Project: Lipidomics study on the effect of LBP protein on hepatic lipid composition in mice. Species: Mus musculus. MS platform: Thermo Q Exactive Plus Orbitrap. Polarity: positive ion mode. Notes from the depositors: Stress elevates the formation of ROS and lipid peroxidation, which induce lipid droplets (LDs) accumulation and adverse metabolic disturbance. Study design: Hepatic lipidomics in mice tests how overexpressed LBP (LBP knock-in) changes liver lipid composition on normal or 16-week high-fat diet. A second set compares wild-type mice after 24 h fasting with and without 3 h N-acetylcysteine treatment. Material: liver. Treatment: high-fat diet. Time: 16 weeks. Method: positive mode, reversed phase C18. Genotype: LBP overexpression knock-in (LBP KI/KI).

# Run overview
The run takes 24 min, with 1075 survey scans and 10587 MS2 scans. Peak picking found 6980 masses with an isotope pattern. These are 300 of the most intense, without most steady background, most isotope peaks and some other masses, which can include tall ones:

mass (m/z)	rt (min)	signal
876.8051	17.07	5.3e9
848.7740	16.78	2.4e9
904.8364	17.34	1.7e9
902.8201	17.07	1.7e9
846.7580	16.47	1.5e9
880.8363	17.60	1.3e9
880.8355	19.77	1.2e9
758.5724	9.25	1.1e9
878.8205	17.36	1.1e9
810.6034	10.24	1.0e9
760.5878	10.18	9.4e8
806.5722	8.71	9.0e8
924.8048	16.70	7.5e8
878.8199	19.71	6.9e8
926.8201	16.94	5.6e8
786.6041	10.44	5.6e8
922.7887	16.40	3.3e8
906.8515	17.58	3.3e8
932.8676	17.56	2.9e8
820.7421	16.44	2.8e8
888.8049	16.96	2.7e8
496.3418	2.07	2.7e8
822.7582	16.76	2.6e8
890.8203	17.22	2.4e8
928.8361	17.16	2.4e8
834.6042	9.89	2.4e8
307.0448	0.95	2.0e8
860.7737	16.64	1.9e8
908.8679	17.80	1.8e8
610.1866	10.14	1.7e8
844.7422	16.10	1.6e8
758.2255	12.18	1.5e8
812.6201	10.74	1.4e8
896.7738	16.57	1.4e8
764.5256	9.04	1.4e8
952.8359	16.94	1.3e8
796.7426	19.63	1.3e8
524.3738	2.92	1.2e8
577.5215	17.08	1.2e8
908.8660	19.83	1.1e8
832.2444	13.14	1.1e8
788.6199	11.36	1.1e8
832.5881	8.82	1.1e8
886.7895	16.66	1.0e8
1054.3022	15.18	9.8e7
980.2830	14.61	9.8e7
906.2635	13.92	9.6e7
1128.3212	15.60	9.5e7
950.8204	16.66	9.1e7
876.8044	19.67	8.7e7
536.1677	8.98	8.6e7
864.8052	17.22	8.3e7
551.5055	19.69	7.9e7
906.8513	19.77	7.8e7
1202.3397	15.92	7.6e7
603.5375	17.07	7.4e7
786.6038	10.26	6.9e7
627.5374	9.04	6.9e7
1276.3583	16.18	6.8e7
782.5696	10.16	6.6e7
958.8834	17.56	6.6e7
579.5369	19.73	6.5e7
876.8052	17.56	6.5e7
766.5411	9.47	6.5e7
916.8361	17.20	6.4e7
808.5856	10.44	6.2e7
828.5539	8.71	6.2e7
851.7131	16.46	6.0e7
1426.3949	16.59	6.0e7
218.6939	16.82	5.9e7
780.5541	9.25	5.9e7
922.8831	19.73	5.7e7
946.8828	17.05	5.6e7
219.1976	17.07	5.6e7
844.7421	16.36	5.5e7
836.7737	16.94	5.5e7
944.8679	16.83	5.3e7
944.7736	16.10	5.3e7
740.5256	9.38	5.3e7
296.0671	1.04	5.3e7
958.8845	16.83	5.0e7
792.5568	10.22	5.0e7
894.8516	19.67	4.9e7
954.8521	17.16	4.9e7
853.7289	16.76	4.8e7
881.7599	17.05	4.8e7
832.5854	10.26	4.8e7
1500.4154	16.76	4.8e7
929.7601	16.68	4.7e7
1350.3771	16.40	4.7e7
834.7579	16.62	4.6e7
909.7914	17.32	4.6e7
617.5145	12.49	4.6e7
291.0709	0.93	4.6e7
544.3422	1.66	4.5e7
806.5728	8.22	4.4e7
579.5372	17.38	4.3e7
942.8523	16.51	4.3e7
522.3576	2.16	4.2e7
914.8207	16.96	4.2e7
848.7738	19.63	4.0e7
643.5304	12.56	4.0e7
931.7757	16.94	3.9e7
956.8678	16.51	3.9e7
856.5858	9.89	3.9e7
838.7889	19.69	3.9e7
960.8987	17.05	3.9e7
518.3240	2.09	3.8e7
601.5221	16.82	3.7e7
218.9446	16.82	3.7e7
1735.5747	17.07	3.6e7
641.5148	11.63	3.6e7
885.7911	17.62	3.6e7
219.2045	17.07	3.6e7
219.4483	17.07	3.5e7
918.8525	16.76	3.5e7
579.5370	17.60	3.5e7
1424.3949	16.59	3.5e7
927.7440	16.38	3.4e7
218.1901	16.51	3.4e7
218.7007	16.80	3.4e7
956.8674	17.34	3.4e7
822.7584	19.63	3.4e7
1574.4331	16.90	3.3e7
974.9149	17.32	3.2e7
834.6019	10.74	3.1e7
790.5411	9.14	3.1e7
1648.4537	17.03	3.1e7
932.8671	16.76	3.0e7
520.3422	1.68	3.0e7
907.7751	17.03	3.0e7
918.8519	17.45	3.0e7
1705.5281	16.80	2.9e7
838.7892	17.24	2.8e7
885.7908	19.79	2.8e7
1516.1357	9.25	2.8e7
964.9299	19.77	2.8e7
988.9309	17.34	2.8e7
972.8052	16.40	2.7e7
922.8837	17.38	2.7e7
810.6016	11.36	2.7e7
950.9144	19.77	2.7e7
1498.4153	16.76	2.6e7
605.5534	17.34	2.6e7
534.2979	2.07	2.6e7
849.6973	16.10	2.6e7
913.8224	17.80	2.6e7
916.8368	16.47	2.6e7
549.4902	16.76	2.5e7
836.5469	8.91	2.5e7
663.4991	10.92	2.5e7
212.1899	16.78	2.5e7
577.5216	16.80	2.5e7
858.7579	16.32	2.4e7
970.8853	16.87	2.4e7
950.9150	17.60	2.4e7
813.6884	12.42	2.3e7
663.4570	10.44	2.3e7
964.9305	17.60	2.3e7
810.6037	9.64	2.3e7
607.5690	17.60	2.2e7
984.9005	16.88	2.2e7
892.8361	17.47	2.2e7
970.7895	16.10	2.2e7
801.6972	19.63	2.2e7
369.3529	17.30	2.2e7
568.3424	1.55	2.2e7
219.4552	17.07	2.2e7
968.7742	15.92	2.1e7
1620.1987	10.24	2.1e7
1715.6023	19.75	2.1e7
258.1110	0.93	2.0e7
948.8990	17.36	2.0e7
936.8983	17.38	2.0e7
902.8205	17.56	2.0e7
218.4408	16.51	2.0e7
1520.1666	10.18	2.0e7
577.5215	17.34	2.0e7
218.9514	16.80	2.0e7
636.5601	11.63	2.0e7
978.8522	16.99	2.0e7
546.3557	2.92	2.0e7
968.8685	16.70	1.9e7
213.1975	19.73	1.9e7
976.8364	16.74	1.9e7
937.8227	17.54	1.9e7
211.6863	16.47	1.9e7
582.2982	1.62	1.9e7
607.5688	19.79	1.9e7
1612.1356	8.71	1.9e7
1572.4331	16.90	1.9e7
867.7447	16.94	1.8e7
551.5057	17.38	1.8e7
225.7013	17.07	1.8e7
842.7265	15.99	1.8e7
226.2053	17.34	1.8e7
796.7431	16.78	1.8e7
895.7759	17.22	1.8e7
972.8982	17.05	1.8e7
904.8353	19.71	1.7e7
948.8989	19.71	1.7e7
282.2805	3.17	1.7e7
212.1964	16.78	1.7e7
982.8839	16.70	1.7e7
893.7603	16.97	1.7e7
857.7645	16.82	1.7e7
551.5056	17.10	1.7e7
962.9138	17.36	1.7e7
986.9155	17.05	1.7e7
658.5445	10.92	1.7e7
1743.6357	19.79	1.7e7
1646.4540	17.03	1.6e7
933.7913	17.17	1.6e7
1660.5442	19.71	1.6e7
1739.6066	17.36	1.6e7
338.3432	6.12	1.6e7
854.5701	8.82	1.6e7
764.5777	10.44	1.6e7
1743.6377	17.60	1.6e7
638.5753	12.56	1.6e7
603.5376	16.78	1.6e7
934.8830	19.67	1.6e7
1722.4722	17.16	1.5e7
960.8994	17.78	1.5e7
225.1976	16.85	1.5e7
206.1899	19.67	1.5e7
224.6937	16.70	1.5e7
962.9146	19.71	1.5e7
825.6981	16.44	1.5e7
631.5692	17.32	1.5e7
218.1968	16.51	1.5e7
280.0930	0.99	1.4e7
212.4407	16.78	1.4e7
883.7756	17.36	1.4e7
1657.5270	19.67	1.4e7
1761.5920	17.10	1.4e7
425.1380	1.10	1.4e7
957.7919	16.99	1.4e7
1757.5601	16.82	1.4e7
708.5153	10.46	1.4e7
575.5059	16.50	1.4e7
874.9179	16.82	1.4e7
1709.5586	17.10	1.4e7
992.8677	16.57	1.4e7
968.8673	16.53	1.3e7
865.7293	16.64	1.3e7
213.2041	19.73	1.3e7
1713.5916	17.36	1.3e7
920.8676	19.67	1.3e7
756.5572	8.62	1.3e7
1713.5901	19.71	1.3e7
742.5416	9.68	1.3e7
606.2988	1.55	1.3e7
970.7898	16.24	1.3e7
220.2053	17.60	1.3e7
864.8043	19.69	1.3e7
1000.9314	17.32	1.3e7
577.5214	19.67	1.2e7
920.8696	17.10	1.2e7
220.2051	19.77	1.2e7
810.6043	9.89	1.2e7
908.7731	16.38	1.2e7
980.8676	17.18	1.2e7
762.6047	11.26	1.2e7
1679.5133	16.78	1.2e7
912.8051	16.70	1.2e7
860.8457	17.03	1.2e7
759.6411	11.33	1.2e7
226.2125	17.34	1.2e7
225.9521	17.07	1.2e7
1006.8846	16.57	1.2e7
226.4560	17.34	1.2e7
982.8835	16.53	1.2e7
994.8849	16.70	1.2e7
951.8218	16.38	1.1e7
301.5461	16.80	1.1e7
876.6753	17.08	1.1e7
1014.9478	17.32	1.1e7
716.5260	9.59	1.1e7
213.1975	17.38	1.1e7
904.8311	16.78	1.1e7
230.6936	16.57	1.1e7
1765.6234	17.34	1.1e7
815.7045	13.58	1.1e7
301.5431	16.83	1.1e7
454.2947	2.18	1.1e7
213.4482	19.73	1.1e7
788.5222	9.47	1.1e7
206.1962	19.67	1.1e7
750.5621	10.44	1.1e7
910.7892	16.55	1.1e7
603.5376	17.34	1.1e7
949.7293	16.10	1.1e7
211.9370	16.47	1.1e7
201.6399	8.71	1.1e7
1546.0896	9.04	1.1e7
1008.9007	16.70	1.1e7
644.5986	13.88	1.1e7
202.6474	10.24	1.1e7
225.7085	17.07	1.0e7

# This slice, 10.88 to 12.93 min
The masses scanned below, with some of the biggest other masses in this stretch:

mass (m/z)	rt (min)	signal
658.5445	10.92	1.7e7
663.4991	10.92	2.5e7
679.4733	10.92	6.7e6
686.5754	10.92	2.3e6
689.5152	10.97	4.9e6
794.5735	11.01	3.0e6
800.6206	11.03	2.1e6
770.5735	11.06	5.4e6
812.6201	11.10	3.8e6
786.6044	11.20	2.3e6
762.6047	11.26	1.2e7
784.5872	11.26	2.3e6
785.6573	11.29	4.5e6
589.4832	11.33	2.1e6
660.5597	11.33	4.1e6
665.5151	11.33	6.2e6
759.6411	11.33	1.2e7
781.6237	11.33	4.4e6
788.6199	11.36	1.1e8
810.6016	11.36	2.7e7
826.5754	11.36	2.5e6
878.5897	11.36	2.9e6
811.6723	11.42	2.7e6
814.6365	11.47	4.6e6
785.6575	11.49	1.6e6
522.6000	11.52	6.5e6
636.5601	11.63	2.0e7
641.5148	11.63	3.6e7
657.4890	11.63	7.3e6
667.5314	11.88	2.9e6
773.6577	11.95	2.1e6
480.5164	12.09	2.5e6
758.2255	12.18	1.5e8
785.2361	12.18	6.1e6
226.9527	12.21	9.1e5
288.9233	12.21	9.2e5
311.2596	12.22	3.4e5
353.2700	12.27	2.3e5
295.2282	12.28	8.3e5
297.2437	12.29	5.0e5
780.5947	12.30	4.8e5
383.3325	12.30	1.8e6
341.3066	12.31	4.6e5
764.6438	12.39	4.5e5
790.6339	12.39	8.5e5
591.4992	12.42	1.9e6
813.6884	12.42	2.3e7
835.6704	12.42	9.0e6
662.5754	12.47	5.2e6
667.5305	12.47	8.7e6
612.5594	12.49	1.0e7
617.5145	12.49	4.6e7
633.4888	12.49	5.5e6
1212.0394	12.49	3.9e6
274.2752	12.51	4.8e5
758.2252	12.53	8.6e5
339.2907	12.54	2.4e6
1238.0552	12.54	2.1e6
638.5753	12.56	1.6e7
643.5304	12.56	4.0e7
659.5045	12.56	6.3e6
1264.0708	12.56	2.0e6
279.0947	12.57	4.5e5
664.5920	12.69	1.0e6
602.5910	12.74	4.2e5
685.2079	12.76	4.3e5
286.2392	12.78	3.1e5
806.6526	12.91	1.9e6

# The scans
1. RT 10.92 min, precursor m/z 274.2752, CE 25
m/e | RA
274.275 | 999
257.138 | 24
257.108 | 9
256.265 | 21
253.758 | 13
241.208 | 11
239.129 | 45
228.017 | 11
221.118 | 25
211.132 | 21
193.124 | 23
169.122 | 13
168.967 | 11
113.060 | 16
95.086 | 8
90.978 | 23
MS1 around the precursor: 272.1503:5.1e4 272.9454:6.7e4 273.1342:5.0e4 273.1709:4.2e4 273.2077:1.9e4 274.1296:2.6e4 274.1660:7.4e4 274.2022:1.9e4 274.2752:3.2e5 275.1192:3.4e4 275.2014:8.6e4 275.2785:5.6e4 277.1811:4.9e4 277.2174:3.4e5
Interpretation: Ion formula probably C16H36NO2+.

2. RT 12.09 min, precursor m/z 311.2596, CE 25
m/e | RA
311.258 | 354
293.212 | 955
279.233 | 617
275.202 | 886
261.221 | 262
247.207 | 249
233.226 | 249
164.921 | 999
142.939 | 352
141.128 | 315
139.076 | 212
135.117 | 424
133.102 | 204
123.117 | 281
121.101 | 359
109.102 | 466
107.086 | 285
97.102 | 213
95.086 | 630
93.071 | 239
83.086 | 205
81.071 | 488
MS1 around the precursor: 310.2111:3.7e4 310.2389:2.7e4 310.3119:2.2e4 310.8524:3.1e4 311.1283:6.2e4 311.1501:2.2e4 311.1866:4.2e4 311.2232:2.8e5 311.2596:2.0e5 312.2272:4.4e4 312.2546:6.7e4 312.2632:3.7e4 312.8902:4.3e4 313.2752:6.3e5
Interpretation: Ion formula probably C19H35O3+. This spectrum alone may not be enough to confirm it. Estimated probability 0.80. The spectrum may be mixed.
Peaks: 81.071 C6H9+; 83.086 C6H11+; 93.071 C7H9+; 95.086 C7H11+; 97.102 C7H13+; 107.086 C8H11+; 109.102 C8H13+; 121.101 C9H13+; 123.117 C9H15+; 133.102 C10H13+; 135.117 C10H15+; 139.076 C8H11O2+; 141.128 C9H17O+; 247.207 C17H27O+; 279.233 C18H31O2+ (CH4O lost); 311.258 precursor

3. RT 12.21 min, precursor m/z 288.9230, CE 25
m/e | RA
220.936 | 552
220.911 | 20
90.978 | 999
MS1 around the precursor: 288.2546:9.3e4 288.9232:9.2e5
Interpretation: Likely inorganic or metal-containing ion. Estimated probability 0.65.

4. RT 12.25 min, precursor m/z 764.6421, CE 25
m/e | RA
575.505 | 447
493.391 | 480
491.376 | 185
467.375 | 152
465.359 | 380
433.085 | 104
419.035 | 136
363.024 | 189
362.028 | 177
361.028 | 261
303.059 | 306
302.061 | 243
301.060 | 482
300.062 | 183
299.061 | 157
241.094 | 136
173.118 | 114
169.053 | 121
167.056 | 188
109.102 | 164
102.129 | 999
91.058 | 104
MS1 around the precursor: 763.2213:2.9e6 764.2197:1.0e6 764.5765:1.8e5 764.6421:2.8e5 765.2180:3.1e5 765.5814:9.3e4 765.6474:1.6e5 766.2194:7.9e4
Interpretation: Ion formula probably C46H86NO7+. The spectrum may be mixed.

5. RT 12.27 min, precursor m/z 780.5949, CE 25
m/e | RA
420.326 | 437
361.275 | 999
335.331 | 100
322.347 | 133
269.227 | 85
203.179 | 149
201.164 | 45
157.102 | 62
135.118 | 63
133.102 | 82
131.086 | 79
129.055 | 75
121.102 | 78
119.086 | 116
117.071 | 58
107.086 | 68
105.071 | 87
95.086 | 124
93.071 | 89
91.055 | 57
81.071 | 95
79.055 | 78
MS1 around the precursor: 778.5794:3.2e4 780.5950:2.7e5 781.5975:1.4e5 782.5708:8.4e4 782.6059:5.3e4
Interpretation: The ion is C45H83NO7P+.

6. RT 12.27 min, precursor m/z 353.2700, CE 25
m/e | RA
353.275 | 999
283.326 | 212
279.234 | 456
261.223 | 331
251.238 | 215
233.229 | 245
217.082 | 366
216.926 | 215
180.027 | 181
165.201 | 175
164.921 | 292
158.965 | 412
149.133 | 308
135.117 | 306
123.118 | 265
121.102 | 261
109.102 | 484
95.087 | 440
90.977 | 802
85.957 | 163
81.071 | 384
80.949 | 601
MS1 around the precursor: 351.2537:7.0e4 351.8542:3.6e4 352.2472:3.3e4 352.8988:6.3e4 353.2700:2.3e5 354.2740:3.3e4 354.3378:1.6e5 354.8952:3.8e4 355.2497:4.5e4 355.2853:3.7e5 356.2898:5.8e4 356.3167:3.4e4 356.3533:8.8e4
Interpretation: Low-mass fragments fit 149.133 C11H17+, 135.117 C10H15+, 123.118 C9H15+, 121.102 C9H13+, 109.102 C8H13+, 95.087 C7H11+, 81.071 C6H9+.

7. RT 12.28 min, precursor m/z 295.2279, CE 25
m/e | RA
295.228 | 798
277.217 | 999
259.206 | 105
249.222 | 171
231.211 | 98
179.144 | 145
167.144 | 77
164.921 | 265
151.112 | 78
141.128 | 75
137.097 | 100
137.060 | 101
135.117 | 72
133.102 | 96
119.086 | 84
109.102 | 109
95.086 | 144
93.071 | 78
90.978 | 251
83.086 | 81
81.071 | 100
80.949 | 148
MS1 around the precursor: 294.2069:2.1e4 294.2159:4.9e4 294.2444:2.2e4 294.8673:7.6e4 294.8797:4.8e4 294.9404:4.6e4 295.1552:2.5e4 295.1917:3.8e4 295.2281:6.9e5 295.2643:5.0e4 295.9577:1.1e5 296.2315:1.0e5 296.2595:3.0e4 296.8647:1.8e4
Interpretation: The ion is C18H31O3+.

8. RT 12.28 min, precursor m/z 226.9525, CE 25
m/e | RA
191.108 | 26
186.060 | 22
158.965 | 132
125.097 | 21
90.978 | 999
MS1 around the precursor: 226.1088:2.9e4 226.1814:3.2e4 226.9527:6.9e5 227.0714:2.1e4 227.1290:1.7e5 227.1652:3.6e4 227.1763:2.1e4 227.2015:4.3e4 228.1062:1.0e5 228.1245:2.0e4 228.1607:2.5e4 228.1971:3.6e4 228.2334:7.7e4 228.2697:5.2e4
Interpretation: Likely salt cluster ion. Estimated probability 0.97.

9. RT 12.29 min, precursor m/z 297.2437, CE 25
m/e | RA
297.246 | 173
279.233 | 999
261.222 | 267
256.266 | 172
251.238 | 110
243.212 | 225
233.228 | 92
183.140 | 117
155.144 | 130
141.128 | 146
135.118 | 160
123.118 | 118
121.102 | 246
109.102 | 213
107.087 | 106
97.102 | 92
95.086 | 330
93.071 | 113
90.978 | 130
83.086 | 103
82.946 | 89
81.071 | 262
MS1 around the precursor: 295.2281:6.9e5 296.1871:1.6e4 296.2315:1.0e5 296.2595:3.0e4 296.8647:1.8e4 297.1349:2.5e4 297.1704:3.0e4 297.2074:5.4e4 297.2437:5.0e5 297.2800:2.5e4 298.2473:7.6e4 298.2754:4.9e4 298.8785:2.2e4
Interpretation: The ion is C18H33O3+. Estimated probability 1.00.
Peaks: 81.071 C6H9+; 83.086 C6H11+; 93.071 C7H9+; 95.086 C7H11+; 97.102 C7H13+; 107.087 C8H11+; 109.102 C8H13+; 121.102 C9H13+; 123.118 C9H15+; 135.118 C10H15+; 141.128 C9H17O+; 155.144 C10H19O+; 183.140 C11H19O2+; 233.228 C17H29+ (CH2O2 + H2O lost); 297.246 precursor

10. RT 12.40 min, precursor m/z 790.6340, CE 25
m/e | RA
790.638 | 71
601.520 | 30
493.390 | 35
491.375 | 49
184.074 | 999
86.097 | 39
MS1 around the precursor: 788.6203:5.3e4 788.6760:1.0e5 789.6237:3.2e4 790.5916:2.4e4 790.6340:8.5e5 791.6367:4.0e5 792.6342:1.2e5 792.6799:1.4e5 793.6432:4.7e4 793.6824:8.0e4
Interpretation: phosphatidylcholine; PC 36:0; C44H88NO8P; [M+H]+.
Peaks: 184.074 C5H15NO4P+; 790.638 precursor

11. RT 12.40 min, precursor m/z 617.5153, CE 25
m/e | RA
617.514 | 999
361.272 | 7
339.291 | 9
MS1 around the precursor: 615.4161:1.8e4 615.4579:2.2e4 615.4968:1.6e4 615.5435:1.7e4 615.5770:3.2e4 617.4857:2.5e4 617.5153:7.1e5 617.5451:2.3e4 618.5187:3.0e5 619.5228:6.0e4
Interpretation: Ion formula probably C37H70NaO5+.
Peaks: 339.291 C19H40NaO3+; 617.514 precursor

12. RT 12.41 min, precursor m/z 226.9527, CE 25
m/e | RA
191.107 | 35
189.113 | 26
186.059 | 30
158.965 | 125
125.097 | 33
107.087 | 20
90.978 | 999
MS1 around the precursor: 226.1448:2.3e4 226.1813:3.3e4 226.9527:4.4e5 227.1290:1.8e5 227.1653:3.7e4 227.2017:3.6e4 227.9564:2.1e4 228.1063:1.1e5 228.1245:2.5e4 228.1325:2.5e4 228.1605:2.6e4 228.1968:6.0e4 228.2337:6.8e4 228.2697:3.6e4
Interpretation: Likely salt cluster ion. Estimated probability 0.97.

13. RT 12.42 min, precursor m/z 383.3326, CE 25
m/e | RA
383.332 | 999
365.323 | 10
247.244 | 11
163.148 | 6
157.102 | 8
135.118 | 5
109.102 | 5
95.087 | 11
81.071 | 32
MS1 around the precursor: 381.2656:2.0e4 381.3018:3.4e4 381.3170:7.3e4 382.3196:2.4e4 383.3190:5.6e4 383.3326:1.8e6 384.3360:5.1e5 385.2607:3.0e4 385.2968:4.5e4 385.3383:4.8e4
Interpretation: Tentatively 3,5-cholestadien-7-one, CC(C)CCCC(C)C1CCC2C3C(=O)C=C4C=CCCC4(C)C3CCC12C (C27H42O, [M+H]+). Estimated probability 0.51. Likely class: Steroids and steroid derivatives.
Possible structures (probability): 3,5-cholestadien-7-one, CC(C)CCCC(C)C1CCC2C3C(=O)C=C4C=CCCC4(C)C3CCC12C as [M+H]+: 0.51; CC(C)CCCC(C)C1CCC2C3=CC=C4CC(=O)CCC4(C)C3CCC21C as [M+H]+: 0.13; 7-Oxocholesterol, CC(C)CCCC(C)C1CCC2C3C(=O)C=C4CC(O)CCC4(C)C3CCC12C as [M+H-H2O]+: 0.04; CC(C)CCCC(C)C1CCC2C3C(C=O)=C4C=CCCC4(C)C3CCC12C as [M+H]+: 0.04; not listed: 0.28
Peaks: 81.071 C6H9+; 95.087 C7H11+; 109.102 C8H13+; 135.118 C10H15+; 157.102 C12H13+; 247.244 C18H31+; 365.323 C27H41+ (H2O lost); 383.332 precursor

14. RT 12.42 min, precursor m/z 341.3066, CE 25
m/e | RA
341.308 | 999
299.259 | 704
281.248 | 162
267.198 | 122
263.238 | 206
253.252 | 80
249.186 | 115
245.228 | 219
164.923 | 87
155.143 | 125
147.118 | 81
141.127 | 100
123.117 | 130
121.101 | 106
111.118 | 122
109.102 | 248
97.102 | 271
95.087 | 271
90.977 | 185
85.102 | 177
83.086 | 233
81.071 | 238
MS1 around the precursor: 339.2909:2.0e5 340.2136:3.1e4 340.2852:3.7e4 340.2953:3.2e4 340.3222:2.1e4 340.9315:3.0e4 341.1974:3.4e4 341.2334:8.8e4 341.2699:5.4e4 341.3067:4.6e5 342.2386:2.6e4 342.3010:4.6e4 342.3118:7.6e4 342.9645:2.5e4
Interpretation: C21H41O3+; most likely C21H40O3 as [M+H]+. No structure assigned. Estimated probability 0.83.
Peaks: 81.071 C6H9+; 83.086 C6H11+; 85.102 C6H13+; 95.087 C7H11+; 97.102 C7H13+; 109.102 C8H13+; 111.118 C8H15+; 121.101 C9H13+; 123.117 C9H15+; 147.118 C11H15+; 245.228 C18H29+; 341.308 precursor

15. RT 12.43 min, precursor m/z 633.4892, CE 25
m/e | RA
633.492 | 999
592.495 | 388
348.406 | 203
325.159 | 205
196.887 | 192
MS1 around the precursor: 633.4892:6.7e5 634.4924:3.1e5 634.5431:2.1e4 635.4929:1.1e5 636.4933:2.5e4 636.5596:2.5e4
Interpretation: Comes out with scan 11, and the two masses fit one molecule, C37H70O5, as [M+Na]+ there and [M+K]+ here. The ion is then C37H70KO5+.

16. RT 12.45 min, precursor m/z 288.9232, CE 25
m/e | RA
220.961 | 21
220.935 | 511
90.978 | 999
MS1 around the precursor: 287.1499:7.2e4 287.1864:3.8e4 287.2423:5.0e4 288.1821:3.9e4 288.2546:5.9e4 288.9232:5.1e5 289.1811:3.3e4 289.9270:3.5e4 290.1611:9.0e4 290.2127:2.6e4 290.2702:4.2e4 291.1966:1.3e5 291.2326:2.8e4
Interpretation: Likely inorganic or metal-containing ion. This scan alone may not settle the call. Estimated probability 0.78.

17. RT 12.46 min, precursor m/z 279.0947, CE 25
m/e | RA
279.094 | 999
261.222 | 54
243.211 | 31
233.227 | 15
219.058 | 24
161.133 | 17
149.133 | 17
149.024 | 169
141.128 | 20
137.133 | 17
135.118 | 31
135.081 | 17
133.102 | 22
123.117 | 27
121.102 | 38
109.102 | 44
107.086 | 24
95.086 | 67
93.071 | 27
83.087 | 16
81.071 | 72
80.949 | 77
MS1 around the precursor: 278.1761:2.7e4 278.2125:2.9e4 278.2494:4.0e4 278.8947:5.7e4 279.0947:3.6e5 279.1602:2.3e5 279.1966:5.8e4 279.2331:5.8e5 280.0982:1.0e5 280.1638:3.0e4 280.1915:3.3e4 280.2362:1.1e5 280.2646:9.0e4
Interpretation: Ion formula probably C18H16OP+. This scan alone may not settle the call. The spectrum may be mixed.

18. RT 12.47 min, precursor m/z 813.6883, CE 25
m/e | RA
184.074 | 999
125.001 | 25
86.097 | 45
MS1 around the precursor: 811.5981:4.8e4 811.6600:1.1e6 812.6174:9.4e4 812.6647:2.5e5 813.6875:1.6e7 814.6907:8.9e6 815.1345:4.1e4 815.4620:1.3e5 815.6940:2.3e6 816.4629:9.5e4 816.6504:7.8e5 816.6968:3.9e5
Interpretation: Lipid SM 42:2;O2 (C47H93N2O6P, [M+H]+); chains and positions are not fixed. Estimated probability 0.98.
Peaks: 86.097 C5H12N+; 184.074 C5H15NO4P+

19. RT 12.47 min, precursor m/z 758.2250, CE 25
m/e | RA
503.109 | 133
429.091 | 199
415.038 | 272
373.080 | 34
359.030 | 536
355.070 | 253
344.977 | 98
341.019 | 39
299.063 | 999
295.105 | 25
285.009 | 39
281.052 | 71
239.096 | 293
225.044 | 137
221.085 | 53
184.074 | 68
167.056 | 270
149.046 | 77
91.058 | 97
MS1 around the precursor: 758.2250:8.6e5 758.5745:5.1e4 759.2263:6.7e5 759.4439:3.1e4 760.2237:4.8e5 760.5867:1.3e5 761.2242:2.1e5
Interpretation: Likely siloxane background ion. Estimated probability 0.95.

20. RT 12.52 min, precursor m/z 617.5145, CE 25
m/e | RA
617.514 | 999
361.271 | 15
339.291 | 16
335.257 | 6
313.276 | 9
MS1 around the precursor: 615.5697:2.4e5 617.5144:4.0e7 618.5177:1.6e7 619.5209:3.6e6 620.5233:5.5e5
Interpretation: Ion formula probably C37H70NaO5+.
Peaks: 313.276 C19H37O3+; 617.514 precursor

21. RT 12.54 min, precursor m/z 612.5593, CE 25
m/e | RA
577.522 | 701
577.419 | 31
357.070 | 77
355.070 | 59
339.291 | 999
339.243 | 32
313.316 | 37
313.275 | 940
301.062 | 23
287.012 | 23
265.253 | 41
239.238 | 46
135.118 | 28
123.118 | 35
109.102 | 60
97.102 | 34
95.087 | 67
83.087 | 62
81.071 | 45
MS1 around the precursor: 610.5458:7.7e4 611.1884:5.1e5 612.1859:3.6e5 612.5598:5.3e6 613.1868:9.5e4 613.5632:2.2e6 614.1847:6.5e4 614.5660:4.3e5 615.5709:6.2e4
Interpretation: Elutes with scan 11, and together they fit one molecule, C37H70O5, as [M+Na]+ there and [M+NH4]+ here. diacylglycerol; DG 16:0_18:1; C37H70O5; [M+NH4]+. Double-bond positions are not determined.
Peaks: 81.071 C6H9+; 83.087 C6H11+; 95.087 C7H11+; 109.102 C8H13+; 239.238 C16H31O+; 577.522 C37H69O4+ (H2O + NH3 lost)

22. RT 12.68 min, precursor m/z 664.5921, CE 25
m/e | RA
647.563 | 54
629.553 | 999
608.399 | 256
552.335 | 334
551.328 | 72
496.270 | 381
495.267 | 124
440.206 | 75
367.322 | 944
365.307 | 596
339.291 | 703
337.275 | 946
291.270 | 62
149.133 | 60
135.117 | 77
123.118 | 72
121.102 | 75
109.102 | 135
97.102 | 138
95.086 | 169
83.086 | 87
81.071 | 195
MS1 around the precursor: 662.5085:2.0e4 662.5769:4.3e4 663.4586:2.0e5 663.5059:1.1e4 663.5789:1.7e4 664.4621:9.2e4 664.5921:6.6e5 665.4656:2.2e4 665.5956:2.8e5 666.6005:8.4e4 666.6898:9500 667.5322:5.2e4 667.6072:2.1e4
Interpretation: DG 38:3, C41H74O5, [M+NH4]+; diacylglycerol by its class-specific fragments.
Peaks: 81.071 C6H9+; 83.086 C6H11+; 95.086 C7H11+; 97.102 C7H13+; 109.102 C8H13+; 121.102 C9H13+; 123.118 C9H15+; 135.117 C10H15+; 149.133 C11H17+; 291.270 C20H35O+; 365.307 C23H41O3+

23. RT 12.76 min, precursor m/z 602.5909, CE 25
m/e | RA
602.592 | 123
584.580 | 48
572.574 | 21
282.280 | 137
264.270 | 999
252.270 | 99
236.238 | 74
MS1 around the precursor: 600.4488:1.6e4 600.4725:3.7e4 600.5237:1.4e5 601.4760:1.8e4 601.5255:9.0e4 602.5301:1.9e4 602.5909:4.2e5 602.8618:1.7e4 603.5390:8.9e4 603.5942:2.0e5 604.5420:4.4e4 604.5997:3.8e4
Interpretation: ceramide; Cer 18:1;O2/22:1; C40H77NO3; [M+H-H2O]+.
Peaks: 236.238 C16H30N+; 252.270 C17H34N+; 264.270 C18H34N+; 584.580 C40H74NO+ (H2O lost); 602.592 precursor

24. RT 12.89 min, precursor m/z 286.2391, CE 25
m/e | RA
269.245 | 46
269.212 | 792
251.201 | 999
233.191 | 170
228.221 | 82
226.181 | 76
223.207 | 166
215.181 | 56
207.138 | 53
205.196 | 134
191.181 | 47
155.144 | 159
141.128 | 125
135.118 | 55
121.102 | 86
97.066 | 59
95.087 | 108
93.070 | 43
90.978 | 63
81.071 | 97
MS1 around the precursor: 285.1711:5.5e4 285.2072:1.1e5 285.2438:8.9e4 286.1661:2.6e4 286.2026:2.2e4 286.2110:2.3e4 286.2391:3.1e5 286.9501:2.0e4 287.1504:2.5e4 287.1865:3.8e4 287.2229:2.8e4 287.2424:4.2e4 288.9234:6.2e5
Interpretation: C16H32NO3+; most likely C16H28O3 as [M+NH4]+. No structure assigned. Estimated probability 0.86.
Peaks: 81.071 C6H9+; 93.070 C7H9+; 95.087 C7H11+; 97.066 C6H9O+; 121.102 C9H13+; 135.118 C10H15+; 141.128 C9H17O+; 155.144 C10H19O+; 191.181 C14H23+; 205.196 C15H25+; 215.181 C16H23+; 223.207 C15H27O+ (CH5NO2 lost); 233.191 C16H25O+ (2 H2O + NH3 lost); 269.212 C16H29O3+ (NH3 lost)

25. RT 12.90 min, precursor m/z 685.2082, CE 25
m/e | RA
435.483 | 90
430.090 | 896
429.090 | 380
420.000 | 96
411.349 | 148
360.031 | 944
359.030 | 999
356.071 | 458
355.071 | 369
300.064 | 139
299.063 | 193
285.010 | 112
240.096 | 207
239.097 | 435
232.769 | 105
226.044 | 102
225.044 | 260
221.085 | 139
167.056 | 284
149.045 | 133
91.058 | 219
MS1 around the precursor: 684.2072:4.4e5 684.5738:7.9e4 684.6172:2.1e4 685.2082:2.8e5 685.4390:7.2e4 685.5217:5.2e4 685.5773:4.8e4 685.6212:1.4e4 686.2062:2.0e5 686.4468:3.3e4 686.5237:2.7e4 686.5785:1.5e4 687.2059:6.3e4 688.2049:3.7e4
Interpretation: Likely siloxane background ion. Estimated probability 0.95.

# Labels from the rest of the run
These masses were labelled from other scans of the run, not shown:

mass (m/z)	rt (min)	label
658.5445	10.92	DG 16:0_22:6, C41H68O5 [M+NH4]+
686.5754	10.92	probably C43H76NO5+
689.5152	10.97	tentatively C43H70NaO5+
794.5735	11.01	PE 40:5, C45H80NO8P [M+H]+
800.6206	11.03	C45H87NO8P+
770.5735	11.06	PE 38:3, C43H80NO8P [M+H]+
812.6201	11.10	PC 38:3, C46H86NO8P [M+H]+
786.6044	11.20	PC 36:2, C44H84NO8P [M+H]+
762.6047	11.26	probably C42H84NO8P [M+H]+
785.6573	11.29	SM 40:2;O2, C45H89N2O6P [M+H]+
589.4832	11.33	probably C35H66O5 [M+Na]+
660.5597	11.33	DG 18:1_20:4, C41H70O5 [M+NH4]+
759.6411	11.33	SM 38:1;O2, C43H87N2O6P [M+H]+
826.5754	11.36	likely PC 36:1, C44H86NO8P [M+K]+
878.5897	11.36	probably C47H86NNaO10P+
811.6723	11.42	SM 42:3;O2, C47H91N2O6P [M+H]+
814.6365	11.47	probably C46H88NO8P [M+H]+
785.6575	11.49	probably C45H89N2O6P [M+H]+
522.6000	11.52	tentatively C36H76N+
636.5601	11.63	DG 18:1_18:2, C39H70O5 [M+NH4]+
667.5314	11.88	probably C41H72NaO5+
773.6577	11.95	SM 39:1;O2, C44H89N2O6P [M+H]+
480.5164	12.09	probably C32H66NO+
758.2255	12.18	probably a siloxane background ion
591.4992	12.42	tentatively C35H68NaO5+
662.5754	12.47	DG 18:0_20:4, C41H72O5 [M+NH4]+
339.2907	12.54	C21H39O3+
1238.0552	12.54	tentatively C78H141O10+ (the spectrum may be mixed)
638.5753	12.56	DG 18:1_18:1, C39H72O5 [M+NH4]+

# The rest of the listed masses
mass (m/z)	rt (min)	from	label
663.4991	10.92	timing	probably [M+Na]+ of the molecule that gives 658.5445 (DG 16:0_22:6)
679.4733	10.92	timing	probably [M+K]+ of the molecule that gives 658.5445 (DG 16:0_22:6)
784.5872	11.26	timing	probably [M+Na]+ of the molecule that gives 762.6047 (C42H84NO8P)
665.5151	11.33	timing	probably [M+Na]+ of the molecule that gives 660.5597 (DG 18:1_20:4)
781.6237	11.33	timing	probably [M+Na]+ of the molecule that gives 759.6411 (SM 38:1;O2)
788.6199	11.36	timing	probably [M+H]+ of the molecule that gives 826.5754 (likely PC 36:1)
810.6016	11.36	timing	probably [M+Na]+ of the molecule that gives 826.5754 (likely PC 36:1)
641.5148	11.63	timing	probably [M+Na]+ of the molecule that gives 636.5601 (DG 18:1_18:2)
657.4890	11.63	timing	probably [M+K]+ of the molecule that gives 636.5601 (DG 18:1_18:2)
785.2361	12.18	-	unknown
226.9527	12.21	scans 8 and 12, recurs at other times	probably a salt cluster ion (perhaps background, or a peak's tail)
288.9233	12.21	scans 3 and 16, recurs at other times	probably an inorganic or metal-containing ion (perhaps background, or a peak's tail)
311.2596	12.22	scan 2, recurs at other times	tentatively C19H35O3+ (the spectrum may be mixed) (perhaps background, or a peak's tail)
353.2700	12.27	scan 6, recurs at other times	unknown (perhaps background, or a peak's tail)
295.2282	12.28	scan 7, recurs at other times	probably C18H31O3+ (perhaps background, or a peak's tail)
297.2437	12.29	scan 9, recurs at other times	C18H33O3+ (perhaps background, or a peak's tail)
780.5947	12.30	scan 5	probably C45H83NO7P+
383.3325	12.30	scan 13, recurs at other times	tentatively 3,5-cholestadien-7-one, C27H42O [M+H]+ (perhaps background, or a peak's tail)
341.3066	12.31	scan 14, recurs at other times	probably C21H40O3 [M+H]+ (perhaps background, or a peak's tail)
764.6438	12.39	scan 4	tentatively C46H86NO7+ (the spectrum may be mixed)
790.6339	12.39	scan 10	PC 36:0, C44H88NO8P [M+H]+
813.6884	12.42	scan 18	SM 42:2;O2, C47H93N2O6P [M+H]+
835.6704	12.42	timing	probably [M+Na]+ of the molecule that gives 813.6884 (SM 42:2;O2)
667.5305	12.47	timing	probably [M+Na]+ of the molecule that gives 662.5754 (DG 18:0_20:4)
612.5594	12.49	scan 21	DG 16:0_18:1, C37H70O5 [M+NH4]+
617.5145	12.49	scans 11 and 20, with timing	probably [M+Na]+ of the molecule that gives 612.5594 (DG 16:0_18:1)
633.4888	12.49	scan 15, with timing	probably [M+K]+ of the molecule that gives 612.5594 (DG 16:0_18:1)
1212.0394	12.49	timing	probably [2M+Na]+ of the molecule that gives 612.5594 (DG 16:0_18:1)
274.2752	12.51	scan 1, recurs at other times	tentatively C16H36NO2+ (perhaps background, or a peak's tail)
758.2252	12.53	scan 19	probably a siloxane background ion
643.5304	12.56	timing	probably [M+Na]+ of the molecule that gives 638.5753 (DG 18:1_18:1)
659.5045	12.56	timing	probably [M+K]+ of the molecule that gives 638.5753 (DG 18:1_18:1)
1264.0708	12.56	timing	probably [2M+Na]+ of the molecule that gives 638.5753 (DG 18:1_18:1)
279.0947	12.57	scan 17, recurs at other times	tentatively C18H16OP+ (the spectrum may be mixed) (perhaps background, or a peak's tail)
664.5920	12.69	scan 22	DG 38:3, C41H74O5 [M+NH4]+
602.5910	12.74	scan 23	Cer 18:1;O2/22:1, C40H77NO3 [M+H-H2O]+
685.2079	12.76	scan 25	probably a siloxane background ion
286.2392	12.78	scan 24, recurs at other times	probably C16H28O3 [M+NH4]+ (perhaps background, or a peak's tail)
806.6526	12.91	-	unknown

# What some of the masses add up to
- At 10.92 min, 3 masses probably come from one molecule, DG 16:0_22:6 (C41H68O5): 658.5445 [M+NH4]+, 663.4991 [M+Na]+ and 679.4733 [M+K]+.
- At 11.26 min, 2 masses probably come from one molecule, C42H84NO8P: 762.6047 [M+H]+ and 784.5872 [M+Na]+.
- At 11.33 min, 2 masses probably come from one molecule, SM 38:1;O2 (C43H87N2O6P): 759.6411 [M+H]+ and 781.6237 [M+Na]+.
- At 11.33 min, 2 masses probably come from one molecule, DG 18:1_20:4 (C41H70O5): 660.5597 [M+NH4]+ and 665.5151 [M+Na]+.
- At 11.36 min, 3 masses probably come from one molecule, likely PC 36:1 (C44H86NO8P): 826.5754 [M+K]+, 788.6199 [M+H]+ and 810.6016 [M+Na]+.
- At 11.63 min, 3 masses probably come from one molecule, DG 18:1_18:2 (C39H70O5): 636.5601 [M+NH4]+, 641.5148 [M+Na]+ and 657.4890 [M+K]+.
- At 12.42 min, 2 masses probably come from one molecule, SM 42:2;O2 (C47H93N2O6P): 813.6884 [M+H]+ and 835.6704 [M+Na]+.
- At 12.47 min, 2 masses probably come from one molecule, DG 18:0_20:4 (C41H72O5): 662.5754 [M+NH4]+ and 667.5305 [M+Na]+.
- At 12.49 min, 4 masses probably come from one molecule, DG 16:0_18:1 (C37H70O5): 612.5594 [M+NH4]+, 617.5145 [M+Na]+, 633.4888 [M+K]+ and 1212.0394 [2M+Na]+.
- At 12.56 min, 4 masses probably come from one molecule, DG 18:1_18:1 (C39H72O5): 638.5753 [M+NH4]+, 643.5304 [M+Na]+, 659.5045 [M+K]+ and 1264.0708 [2M+Na]+.